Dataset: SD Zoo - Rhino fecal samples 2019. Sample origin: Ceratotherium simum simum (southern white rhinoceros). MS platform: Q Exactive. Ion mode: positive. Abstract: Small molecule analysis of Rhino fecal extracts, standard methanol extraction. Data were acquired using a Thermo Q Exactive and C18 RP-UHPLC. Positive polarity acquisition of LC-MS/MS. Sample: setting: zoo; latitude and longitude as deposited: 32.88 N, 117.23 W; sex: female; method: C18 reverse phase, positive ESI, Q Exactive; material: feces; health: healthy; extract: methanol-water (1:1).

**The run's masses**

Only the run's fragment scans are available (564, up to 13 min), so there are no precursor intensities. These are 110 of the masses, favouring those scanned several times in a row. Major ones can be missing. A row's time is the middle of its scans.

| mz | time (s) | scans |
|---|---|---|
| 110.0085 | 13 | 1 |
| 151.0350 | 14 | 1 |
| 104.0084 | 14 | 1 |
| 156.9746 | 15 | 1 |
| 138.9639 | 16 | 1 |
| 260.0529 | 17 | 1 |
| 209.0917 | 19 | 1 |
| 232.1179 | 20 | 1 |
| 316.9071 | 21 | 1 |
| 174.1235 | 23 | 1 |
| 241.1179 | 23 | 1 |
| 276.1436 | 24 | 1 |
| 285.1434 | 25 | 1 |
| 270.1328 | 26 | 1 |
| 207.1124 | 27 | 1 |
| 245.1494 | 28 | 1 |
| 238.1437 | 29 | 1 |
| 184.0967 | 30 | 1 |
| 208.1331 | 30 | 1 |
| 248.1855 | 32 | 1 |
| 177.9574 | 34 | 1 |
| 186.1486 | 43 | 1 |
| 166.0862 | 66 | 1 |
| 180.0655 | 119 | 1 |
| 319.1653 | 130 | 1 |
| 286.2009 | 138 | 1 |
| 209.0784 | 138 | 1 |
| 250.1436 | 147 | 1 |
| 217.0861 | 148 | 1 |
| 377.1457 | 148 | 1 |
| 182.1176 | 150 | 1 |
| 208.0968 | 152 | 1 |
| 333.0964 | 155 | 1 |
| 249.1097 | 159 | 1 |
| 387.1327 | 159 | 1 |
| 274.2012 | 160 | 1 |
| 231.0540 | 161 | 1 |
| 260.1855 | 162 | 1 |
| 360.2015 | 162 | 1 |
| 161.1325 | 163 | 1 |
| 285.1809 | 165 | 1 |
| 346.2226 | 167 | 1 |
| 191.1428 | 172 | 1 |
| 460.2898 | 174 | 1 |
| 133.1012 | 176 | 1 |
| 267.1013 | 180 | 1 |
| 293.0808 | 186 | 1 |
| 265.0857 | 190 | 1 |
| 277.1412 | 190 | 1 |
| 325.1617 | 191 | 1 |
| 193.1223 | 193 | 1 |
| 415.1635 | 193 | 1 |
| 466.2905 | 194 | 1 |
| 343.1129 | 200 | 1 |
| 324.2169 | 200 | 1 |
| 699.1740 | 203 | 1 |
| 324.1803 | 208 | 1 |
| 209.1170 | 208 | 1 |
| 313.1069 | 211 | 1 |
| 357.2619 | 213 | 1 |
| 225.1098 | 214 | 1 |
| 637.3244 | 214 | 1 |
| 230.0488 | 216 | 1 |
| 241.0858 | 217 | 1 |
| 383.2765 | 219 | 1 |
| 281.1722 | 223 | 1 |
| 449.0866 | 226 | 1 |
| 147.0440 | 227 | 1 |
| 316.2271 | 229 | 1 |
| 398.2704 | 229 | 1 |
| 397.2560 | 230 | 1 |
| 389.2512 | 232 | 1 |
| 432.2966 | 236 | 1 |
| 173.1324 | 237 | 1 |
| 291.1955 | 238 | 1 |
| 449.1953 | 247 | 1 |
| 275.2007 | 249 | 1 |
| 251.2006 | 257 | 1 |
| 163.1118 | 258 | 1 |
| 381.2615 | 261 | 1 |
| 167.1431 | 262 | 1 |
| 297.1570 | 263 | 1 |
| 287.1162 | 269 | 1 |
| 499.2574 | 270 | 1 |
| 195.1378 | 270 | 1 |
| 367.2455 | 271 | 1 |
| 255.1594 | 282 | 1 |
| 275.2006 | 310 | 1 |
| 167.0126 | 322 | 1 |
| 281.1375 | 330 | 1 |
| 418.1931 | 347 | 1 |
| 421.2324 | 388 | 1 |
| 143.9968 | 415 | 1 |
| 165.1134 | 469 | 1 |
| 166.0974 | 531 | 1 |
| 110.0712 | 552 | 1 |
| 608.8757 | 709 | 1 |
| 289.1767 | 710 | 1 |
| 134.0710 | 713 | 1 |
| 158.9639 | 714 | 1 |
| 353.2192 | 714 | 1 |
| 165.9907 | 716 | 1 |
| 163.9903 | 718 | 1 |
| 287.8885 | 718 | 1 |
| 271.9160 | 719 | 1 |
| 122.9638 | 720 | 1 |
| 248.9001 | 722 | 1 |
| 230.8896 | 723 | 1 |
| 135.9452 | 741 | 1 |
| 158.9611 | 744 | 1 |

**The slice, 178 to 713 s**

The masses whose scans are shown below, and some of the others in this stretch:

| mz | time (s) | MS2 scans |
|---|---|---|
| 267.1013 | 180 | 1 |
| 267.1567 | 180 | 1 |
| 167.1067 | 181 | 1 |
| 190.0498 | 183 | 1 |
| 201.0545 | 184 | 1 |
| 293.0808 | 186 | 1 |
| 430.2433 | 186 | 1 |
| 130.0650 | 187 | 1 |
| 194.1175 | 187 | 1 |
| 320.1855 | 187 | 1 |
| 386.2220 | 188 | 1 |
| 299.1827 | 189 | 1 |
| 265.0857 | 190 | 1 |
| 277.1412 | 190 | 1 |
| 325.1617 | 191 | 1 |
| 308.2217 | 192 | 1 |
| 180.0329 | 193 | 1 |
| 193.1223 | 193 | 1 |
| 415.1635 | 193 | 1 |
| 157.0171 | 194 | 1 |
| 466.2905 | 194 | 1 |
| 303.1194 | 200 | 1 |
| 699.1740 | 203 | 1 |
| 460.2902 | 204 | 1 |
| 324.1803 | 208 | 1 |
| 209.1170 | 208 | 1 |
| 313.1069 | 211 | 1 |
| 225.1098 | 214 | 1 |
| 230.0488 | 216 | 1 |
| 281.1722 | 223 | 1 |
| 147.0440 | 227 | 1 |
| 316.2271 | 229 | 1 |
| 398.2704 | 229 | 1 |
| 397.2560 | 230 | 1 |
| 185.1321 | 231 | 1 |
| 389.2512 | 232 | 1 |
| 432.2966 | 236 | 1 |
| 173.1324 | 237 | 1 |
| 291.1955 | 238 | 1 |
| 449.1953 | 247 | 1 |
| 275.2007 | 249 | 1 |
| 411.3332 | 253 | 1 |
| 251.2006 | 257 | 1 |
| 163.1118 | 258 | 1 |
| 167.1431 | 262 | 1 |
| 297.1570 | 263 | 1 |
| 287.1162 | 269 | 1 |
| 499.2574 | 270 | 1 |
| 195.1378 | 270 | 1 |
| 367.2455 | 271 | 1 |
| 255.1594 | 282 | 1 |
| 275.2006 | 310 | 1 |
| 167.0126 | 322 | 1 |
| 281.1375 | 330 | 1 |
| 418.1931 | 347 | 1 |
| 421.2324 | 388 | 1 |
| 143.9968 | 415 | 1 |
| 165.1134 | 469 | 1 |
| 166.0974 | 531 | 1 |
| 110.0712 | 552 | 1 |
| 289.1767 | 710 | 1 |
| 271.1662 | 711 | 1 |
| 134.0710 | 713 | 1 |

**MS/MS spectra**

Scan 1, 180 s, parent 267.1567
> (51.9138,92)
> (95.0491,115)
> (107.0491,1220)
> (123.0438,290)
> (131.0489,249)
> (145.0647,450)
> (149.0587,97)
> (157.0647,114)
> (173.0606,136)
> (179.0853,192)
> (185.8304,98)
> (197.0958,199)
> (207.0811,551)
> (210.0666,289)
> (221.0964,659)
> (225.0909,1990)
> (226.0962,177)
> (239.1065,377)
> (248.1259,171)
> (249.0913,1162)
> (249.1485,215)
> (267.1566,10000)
Ion formula C13H24NaO4+; adduct and structure open. Another ion of the same compound would help confirm this.

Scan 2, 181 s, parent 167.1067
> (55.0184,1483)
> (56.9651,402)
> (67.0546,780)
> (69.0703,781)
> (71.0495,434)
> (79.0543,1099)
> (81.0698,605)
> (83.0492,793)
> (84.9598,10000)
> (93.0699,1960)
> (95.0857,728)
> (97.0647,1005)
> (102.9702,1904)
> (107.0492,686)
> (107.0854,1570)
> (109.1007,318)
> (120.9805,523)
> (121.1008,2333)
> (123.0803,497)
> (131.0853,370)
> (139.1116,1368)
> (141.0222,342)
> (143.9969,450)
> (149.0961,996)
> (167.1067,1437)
Ion formula C10H15O2+; adduct and structure open.

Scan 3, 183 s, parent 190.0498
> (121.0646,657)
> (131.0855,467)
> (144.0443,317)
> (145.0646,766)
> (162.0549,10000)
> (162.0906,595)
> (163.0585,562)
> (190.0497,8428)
[M+H]+ of C10H7NO3; best candidate, uncertain: Kynurenic acid, O=C(O)c1cc(=O)c2ccccc2[nH]1. Estimated probability 0.52. Likely class: Quinolines and derivatives.
Fragment ions: m/z 162.0549 C9H8NO2+ (loss of CO) | m/z 190.0497 C10H8NO3+ precursor
Chance of each structure for C10H7NO3 [M+H]+: Kynurenic acid, O=C(O)c1cc(=O)c2ccccc2[nH]1, p=0.52 | 8-hydroxy-2-quinolinecarboxylic acid, O=C(O)c1ccc2cccc(O)c2n1, p=0.07 | something else, p=0.41

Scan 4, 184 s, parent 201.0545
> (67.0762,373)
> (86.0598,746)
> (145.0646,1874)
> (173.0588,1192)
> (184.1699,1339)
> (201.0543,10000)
Ion formula C12H9O3+; adduct and structure open. Estimated probability 0.99.
Fragment ions: m/z 145.0646 C10H9O+ (loss of C2O2) | m/z 173.0588 C11H9O2+ (loss of CO) | m/z 201.0543 C12H9O3+ precursor

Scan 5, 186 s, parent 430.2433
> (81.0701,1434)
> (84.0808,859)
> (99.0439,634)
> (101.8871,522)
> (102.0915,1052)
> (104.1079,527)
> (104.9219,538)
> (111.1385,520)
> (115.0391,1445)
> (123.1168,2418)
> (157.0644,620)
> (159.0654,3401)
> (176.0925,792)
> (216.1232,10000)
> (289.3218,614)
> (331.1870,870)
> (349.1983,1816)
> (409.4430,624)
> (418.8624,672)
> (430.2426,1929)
Likely COC(=O)CCC(=O)OCCN1C(C)(C)CC(OC(=O)CCC(=O)OC)CC1(C)C (C21H35NO8, [M+H]+). Estimated probability 0.75.
Fragment ions: m/z 81.0701 C6H9+ | m/z 84.0808 C5H10N+ tetrahydropyridinium (piperidine type) | m/z 99.0439 C5H7O2+ | m/z 102.0915 C5H12NO+ | m/z 104.1079 C5H14NO+ | m/z 115.0391 C5H7O3+ from *C(=O)CCC(=O)OC | m/z 123.1168 C9H15+ | m/z 157.0644 C11H9O+ | m/z 159.0654 C7H11O4+ from *CCOC(=O)CCC(=O)OC | m/z 176.0925 C7H14NO4+ | m/z 216.1232 C10H18NO4+ | m/z 430.2426 C21H36NO8+ precursor
Chance of each structure for C21H35NO8 [M+H]+: COC(=O)CCC(=O)OCCN1C(C)(C)CC(OC(=O)CCC(=O)OC)CC1(C)C, p=0.75 | something else, p=0.25

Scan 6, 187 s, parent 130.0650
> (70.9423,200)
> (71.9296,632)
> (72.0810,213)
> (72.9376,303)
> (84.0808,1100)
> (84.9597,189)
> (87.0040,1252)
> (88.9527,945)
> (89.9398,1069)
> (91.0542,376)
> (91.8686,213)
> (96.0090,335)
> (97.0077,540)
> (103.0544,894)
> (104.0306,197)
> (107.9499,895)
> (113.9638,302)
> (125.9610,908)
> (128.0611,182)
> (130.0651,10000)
Ion formula probably C9H8N+.

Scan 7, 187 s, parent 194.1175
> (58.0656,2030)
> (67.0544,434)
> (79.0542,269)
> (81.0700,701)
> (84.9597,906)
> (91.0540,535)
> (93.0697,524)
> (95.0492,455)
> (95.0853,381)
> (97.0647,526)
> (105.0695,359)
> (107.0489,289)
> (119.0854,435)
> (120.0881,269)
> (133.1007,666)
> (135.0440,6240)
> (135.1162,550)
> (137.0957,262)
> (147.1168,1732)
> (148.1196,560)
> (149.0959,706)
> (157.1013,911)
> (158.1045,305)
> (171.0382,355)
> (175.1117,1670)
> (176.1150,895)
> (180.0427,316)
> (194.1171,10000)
[M]+ of C11H16NO2; best candidate, uncertain: (3-carboxyphenyl)methyl-trimethylazanium, C[N+](C)(C)Cc1cccc(C(=O)O)c1. Estimated probability 0.65.
Fragment ions: m/z 58.0656 C3H8N+ | m/z 67.0544 C5H7+ | m/z 79.0542 C6H7+ | m/z 81.0700 C6H9+ | m/z 91.0540 C7H7+ | m/z 93.0697 C7H9+ | m/z 95.0492 C6H7O+ (loss of C5H9NO) | m/z 95.0853 C7H11+ (loss of C4H5NO2) | m/z 97.0647 C6H9O+ (loss of C5H7NO) | m/z 105.0695 C8H9+ (loss of C3H7NO2) | m/z 107.0489 C7H7O+ (loss of C4H9NO) | m/z 119.0854 C9H11+ (loss of C2H5NO2) | m/z 133.1007 C10H13+ (loss of CH3NO2) | m/z 135.0440 C8H7O2+ (loss of C3H9N) | m/z 135.1162 C10H15+ (loss of CHNO2) | m/z 137.0957 C9H13O+ (loss of C2H3NO) | m/z 149.0959 C10H13O+ (loss of CH3NO) | m/z 194.1171 C11H16NO2+ precursor
Chance of each structure for C11H16NO2 [M]+: (3-carboxyphenyl)methyl-trimethylazanium, C[N+](C)(C)Cc1cccc(C(=O)O)c1, p=0.65 | something else, p=0.35

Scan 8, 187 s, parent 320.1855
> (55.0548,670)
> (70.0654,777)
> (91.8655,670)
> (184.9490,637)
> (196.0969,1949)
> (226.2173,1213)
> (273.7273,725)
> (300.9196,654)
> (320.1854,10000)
Likely formula C18H25NO4 ([M+H]+, ion C18H26NO4+).

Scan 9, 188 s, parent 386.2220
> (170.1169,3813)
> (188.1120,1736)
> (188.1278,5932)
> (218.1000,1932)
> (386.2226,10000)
Ion formula probably C25H28N3O+. A better scan would help confirm this.

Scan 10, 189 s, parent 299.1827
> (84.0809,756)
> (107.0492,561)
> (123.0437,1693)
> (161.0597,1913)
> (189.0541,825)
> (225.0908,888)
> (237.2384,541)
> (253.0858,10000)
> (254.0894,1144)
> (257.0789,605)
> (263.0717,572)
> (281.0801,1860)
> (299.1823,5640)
Low-mass fragments fit 84.0809 C5H10N+.

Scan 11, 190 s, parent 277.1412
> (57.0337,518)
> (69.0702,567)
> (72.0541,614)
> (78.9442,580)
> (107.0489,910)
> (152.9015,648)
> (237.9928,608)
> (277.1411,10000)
Ion formula probably C14H22NaO4+. Another ion of the same compound would help confirm this.

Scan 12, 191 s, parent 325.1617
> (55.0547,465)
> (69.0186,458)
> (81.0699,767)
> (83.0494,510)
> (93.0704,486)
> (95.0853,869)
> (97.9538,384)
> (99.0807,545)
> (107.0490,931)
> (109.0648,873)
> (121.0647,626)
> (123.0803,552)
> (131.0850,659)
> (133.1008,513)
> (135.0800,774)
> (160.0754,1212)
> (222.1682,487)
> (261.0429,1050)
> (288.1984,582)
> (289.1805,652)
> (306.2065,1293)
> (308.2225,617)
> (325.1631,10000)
Ion formula probably C15H26NaO6+. A better scan would help confirm this. Estimated probability 0.76.
Fragment ions: m/z 55.0547 C4H7+ | m/z 81.0699 C6H9+ | m/z 83.0494 C5H7O+ | m/z 93.0704 C7H9+ | m/z 95.0853 C7H11+ | m/z 99.0807 C6H11O+ | m/z 107.0490 C7H7O+ | m/z 109.0648 C7H9O+ | m/z 121.0647 C8H9O+ | m/z 123.0803 C8H11O+ | m/z 131.0850 C10H11+ | m/z 133.1008 C10H13+ | m/z 135.0800 C9H11O+ | m/z 325.1631 C15H26NaO6+ precursor

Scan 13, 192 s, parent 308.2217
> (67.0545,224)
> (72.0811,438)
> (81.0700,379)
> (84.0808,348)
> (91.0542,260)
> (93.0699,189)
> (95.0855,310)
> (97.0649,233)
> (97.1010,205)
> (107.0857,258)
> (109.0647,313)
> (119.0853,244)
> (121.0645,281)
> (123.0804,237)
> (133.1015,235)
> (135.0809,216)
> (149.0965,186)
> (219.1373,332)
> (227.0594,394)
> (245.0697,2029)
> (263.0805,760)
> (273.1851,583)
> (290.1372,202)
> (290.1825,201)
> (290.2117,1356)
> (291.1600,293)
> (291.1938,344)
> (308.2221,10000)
Ion formula probably C18H30NO3+. Estimated probability 0.74.
Fragment ions: m/z 67.0545 C5H7+ | m/z 72.0811 C4H10N+ | m/z 81.0700 C6H9+ | m/z 84.0808 C5H10N+ | m/z 91.0542 C7H7+ | m/z 93.0699 C7H9+ | m/z 95.0855 C7H11+ | m/z 97.0649 C6H9O+ | m/z 97.1010 C7H13+ | m/z 107.0857 C8H11+ | m/z 109.0647 C7H9O+ | m/z 119.0853 C9H11+ | m/z 121.0645 C8H9O+ | m/z 123.0804 C8H11O+ | m/z 133.1015 C10H13+ | m/z 135.0809 C9H11O+ | m/z 149.0965 C10H13O+ | m/z 219.1373 C14H19O2+ (loss of C4H11NO) | m/z 273.1851 C18H25O2+ (loss of H2O + NH3) | m/z 290.2117 C18H28NO2+ (loss of H2O) | m/z 308.2221 C18H30NO3+ precursor

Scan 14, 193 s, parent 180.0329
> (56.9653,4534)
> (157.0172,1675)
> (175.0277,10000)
Reads as calcium adduct ion (CaC7H10NO2+). Estimated probability 0.60.

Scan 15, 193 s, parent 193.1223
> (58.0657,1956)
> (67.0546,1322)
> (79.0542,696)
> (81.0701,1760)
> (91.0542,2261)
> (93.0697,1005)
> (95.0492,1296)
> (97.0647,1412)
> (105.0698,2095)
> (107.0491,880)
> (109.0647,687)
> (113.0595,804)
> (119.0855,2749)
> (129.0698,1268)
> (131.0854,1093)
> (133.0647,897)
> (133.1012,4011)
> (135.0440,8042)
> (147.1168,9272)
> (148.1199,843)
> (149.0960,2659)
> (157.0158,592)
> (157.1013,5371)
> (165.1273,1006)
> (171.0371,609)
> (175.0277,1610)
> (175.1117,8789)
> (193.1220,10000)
Ion formula C12H17O2+; adduct and structure open. Estimated probability 1.00.
Fragment ions: m/z 67.0546 C5H7+ | m/z 79.0542 C6H7+ | m/z 81.0701 C6H9+ | m/z 91.0542 C7H7+ | m/z 93.0697 C7H9+ | m/z 95.0492 C6H7O+ (loss of C6H10O) | m/z 97.0647 C6H9O+ (loss of C6H8O) | m/z 105.0698 C8H9+ (loss of C4H8O2) | m/z 107.0491 C7H7O+ (loss of C5H10O) | m/z 109.0647 C7H9O+ (loss of C5H8O) | m/z 113.0595 C6H9O2+ (loss of C6H8) | m/z 119.0855 C9H11+ (loss of C3H6O2) | m/z 129.0698 C10H9+ | m/z 131.0854 C10H11+ (loss of C2H6O2) | m/z 133.0647 C9H9O+ (loss of C3H8O) | m/z 133.1012 C10H13+ (loss of C2H4O2) | m/z 135.0440 C8H7O2+ (loss of C4H10) | m/z 147.1168 C11H15+ (loss of CH2O2) | m/z 149.0960 C10H13O+ (loss of C2H4O) | m/z 157.1013 C12H13+ (loss of 2 H2O) | m/z 165.1273 C11H17O+ (loss of CO) | m/z 175.1117 C12H15O+ (loss of H2O) | m/z 193.1220 C12H17O2+ precursor

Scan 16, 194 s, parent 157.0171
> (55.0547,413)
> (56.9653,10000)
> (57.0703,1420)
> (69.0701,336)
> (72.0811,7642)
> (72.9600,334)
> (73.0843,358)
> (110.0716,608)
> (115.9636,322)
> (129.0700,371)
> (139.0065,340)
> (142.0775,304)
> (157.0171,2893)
Reads as inorganic or metal-containing ion. A better scan would help confirm this. Estimated probability 0.78.

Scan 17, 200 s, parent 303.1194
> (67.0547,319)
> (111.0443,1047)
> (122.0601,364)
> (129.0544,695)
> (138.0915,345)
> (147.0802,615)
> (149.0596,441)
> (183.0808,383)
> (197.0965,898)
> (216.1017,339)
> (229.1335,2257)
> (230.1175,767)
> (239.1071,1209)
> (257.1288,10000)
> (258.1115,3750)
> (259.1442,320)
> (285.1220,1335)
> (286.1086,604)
Low-mass fragments fit 129.0544 C6H9O3+, 111.0443 C6H7O2+.

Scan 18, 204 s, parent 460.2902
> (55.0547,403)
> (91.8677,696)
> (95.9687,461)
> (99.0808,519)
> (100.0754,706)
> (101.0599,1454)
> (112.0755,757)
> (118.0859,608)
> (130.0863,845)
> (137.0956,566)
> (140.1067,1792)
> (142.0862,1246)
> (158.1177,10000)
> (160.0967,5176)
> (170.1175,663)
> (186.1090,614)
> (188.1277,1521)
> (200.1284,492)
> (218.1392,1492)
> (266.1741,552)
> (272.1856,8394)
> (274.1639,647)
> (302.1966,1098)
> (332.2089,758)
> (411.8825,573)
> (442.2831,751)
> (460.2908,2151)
Ion formula probably C23H42NO8+. Estimated probability 0.63.
Fragment ions: m/z 55.0547 C4H7+ | m/z 99.0808 C6H11O+ | m/z 100.0754 C5H10NO+ | m/z 101.0599 C5H9O2+ | m/z 112.0755 C6H10NO+ | m/z 118.0859 C5H12NO2+ | m/z 130.0863 C6H12NO2+ | m/z 137.0956 C9H13O+ | m/z 140.1067 C8H14NO+ | m/z 142.0862 C7H12NO2+ | m/z 158.1177 C8H16NO2+ | m/z 160.0967 C7H14NO3+ | m/z 170.1175 C9H16NO2+ | m/z 188.1277 C9H18NO3+ | m/z 200.1284 C10H18NO3+ | m/z 218.1392 C10H20NO4+ | m/z 266.1741 C15H24NO3+ | m/z 272.1856 C14H26NO4+ | m/z 274.1639 C13H24NO5+ | m/z 302.1966 C15H28NO5+ | m/z 460.2908 C23H42NO8+ precursor

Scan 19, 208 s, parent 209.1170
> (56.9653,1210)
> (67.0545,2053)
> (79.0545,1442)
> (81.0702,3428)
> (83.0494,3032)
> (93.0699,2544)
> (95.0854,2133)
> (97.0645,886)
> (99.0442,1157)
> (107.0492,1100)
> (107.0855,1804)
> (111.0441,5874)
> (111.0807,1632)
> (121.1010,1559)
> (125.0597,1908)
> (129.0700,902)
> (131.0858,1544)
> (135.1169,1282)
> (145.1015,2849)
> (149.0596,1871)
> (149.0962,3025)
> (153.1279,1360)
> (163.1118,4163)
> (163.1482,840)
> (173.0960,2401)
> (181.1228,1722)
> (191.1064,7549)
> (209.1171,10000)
Ion formula C12H17O3+; adduct and structure open. Estimated probability 1.00.
Fragment ions: m/z 67.0545 C5H7+ | m/z 79.0545 C6H7+ | m/z 81.0702 C6H9+ | m/z 83.0494 C5H7O+ | m/z 93.0699 C7H9+ | m/z 95.0854 C7H11+ | m/z 97.0645 C6H9O+ | m/z 99.0442 C5H7O2+ | m/z 107.0492 C7H7O+ | m/z 107.0855 C8H11+ | m/z 111.0441 C6H7O2+ (loss of C6H10O) | m/z 111.0807 C7H11O+ (loss of C5H6O2) | m/z 121.1010 C9H13+ (loss of C3H4O3) | m/z 125.0597 C7H9O2+ (loss of C5H8O) | m/z 129.0700 C10H9+ | m/z 131.0858 C10H11+ (loss of C2H6O3) | m/z 135.1169 C10H15+ (loss of C2H2O3) | m/z 145.1015 C11H13+ (loss of CH2O2 + H2O) | m/z 149.0596 C9H9O2+ (loss of C3H8O) | m/z 149.0962 C10H13O+ (loss of C2H4O2) | m/z 153.1279 C10H17O+ (loss of C2O2) | m/z 163.1118 C11H15O+ (loss of CH2O2) | m/z 173.0960 C12H13O+ (loss of 2 H2O) | m/z 181.1228 C11H17O2+ (loss of CO) | m/z 191.1064 C12H15O2+ (loss of H2O) | m/z 209.1171 C12H17O3+ precursor

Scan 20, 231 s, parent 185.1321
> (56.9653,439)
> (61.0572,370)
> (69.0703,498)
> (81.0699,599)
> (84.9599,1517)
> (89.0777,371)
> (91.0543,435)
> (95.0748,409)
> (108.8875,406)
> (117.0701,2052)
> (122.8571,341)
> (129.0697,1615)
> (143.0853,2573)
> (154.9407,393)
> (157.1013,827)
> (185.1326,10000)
Ion formula C14H17+; adduct and structure open. Estimated probability 1.00.
Fragment ions: m/z 69.0703 C5H9+ | m/z 81.0699 C6H9+ | m/z 91.0543 C7H7+ (loss of C7H10) | m/z 117.0701 C9H9+ (loss of C5H8) | m/z 129.0697 C10H9+ (loss of C4H8) | m/z 143.0853 C11H11+ (loss of C3H6) | m/z 157.1013 C12H13+ (loss of C2H4) | m/z 185.1326 C14H17+ precursor

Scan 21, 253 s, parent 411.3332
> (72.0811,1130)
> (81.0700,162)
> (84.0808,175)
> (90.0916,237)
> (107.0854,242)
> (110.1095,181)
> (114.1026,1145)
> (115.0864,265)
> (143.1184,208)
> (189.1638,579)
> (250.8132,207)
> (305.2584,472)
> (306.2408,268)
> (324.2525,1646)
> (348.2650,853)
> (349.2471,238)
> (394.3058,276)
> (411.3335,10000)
Likely formula C22H42N4O3 ([M+H]+, ion C22H43N4O3+). Estimated probability 0.72.
Fragment ions: m/z 72.0811 C4H10N+ | m/z 81.0700 C6H9+ | m/z 84.0808 C5H10N+ | m/z 90.0916 C4H12NO+ | m/z 107.0854 C8H11+ | m/z 114.1026 C5H12N3+ | m/z 115.0864 C5H11N2O+ | m/z 143.1184 C7H15N2O+ | m/z 189.1638 C14H21+ | m/z 305.2584 C19H33N2O+ | m/z 306.2408 C17H30N4O+• | m/z 324.2525 C19H34NO3+ (loss of C3H9N3) | m/z 348.2650 C20H34N3O2+ | m/z 394.3058 C22H40N3O3+ (loss of NH3) | m/z 411.3335 C22H43N4O3+ precursor

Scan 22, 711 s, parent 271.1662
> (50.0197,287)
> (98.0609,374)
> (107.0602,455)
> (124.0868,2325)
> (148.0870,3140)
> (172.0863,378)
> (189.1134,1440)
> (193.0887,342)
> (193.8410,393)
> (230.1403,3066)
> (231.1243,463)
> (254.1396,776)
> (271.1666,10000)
Ion formula probably C14H19N6+. Estimated probability 0.58.
Fragment ions: m/z 107.0602 C6H7N2+ | m/z 124.0868 C6H10N3+ | m/z 148.0870 C8H10N3+ | m/z 172.0863 C10H10N3+ (loss of C4H9N3) | m/z 189.1134 C10H13N4+ (loss of C4H6N2) | m/z 230.1403 C12H16N5+ (loss of C2H3N) | m/z 254.1396 C14H16N5+ (loss of NH3) | m/z 271.1666 C14H19N6+ precursor

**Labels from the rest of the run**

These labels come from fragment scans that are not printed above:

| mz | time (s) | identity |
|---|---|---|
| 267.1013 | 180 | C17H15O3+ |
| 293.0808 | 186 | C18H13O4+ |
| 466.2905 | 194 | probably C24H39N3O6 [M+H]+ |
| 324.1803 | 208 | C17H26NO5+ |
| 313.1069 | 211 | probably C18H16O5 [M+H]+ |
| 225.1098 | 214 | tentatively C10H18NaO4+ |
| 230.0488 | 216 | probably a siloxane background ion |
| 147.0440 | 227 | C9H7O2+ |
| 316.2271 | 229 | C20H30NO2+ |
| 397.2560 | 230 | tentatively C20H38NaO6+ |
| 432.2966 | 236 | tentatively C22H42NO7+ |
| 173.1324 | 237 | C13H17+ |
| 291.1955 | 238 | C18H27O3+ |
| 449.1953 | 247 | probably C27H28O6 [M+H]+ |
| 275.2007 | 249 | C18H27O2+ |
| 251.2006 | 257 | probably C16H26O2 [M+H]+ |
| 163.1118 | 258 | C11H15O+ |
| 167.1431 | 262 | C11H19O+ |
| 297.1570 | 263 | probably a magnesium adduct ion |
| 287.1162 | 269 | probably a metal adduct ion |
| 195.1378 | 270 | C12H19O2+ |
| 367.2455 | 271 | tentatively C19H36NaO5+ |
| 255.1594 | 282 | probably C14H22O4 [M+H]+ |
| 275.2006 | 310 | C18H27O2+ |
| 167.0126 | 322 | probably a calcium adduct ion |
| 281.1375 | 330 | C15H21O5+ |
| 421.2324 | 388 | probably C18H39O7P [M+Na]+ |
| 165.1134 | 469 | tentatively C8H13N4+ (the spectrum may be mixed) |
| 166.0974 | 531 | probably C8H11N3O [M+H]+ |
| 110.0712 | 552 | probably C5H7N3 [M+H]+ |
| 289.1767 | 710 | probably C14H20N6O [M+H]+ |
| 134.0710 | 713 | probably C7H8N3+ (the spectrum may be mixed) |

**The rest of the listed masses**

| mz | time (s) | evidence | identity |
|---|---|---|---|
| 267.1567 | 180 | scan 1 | probably C13H24NaO4+ |
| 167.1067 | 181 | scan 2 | probably C10H15O2+ |
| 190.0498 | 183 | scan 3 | tentatively Kynurenic acid, C10H7NO3 [M+H]+ |
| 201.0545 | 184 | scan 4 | C12H9O3+ |
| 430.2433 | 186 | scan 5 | likely COC(=O)CCC(=O)OCCN1C(C)(C)CC(OC(=O)CCC(=O)OC)CC1(C)C, C21H35NO8 [M+H]+, usually a lab contaminant |
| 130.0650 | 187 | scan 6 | tentatively C9H8N+ |
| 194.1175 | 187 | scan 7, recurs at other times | tentatively (3-carboxyphenyl)methyl-trimethylazanium, C11H16NO2 [M]+ (perhaps background, or a peak's tail) |
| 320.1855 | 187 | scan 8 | probably C18H25NO4 [M+H]+ |
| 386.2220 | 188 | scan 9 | tentatively C25H28N3O+ |
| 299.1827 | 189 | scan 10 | unknown |
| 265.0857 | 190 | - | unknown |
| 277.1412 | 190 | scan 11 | tentatively C14H22NaO4+ |
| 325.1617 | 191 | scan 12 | tentatively C15H26NaO6+ |
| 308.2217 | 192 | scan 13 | tentatively C18H30NO3+ |
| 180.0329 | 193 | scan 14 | probably a calcium adduct ion |
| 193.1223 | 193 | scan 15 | C12H17O2+ |
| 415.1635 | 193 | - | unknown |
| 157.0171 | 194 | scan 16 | probably an inorganic or metal-containing ion |
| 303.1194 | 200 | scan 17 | unknown |
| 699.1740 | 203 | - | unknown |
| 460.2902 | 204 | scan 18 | tentatively C23H42NO8+ |
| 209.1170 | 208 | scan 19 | C12H17O3+ |
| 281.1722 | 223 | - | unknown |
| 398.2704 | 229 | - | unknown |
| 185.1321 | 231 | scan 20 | C14H17+ |
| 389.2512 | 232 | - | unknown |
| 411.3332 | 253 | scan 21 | probably C22H42N4O3 [M+H]+ |
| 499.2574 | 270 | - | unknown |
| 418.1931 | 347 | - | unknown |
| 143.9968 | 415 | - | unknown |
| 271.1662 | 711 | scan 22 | tentatively C14H19N6+ |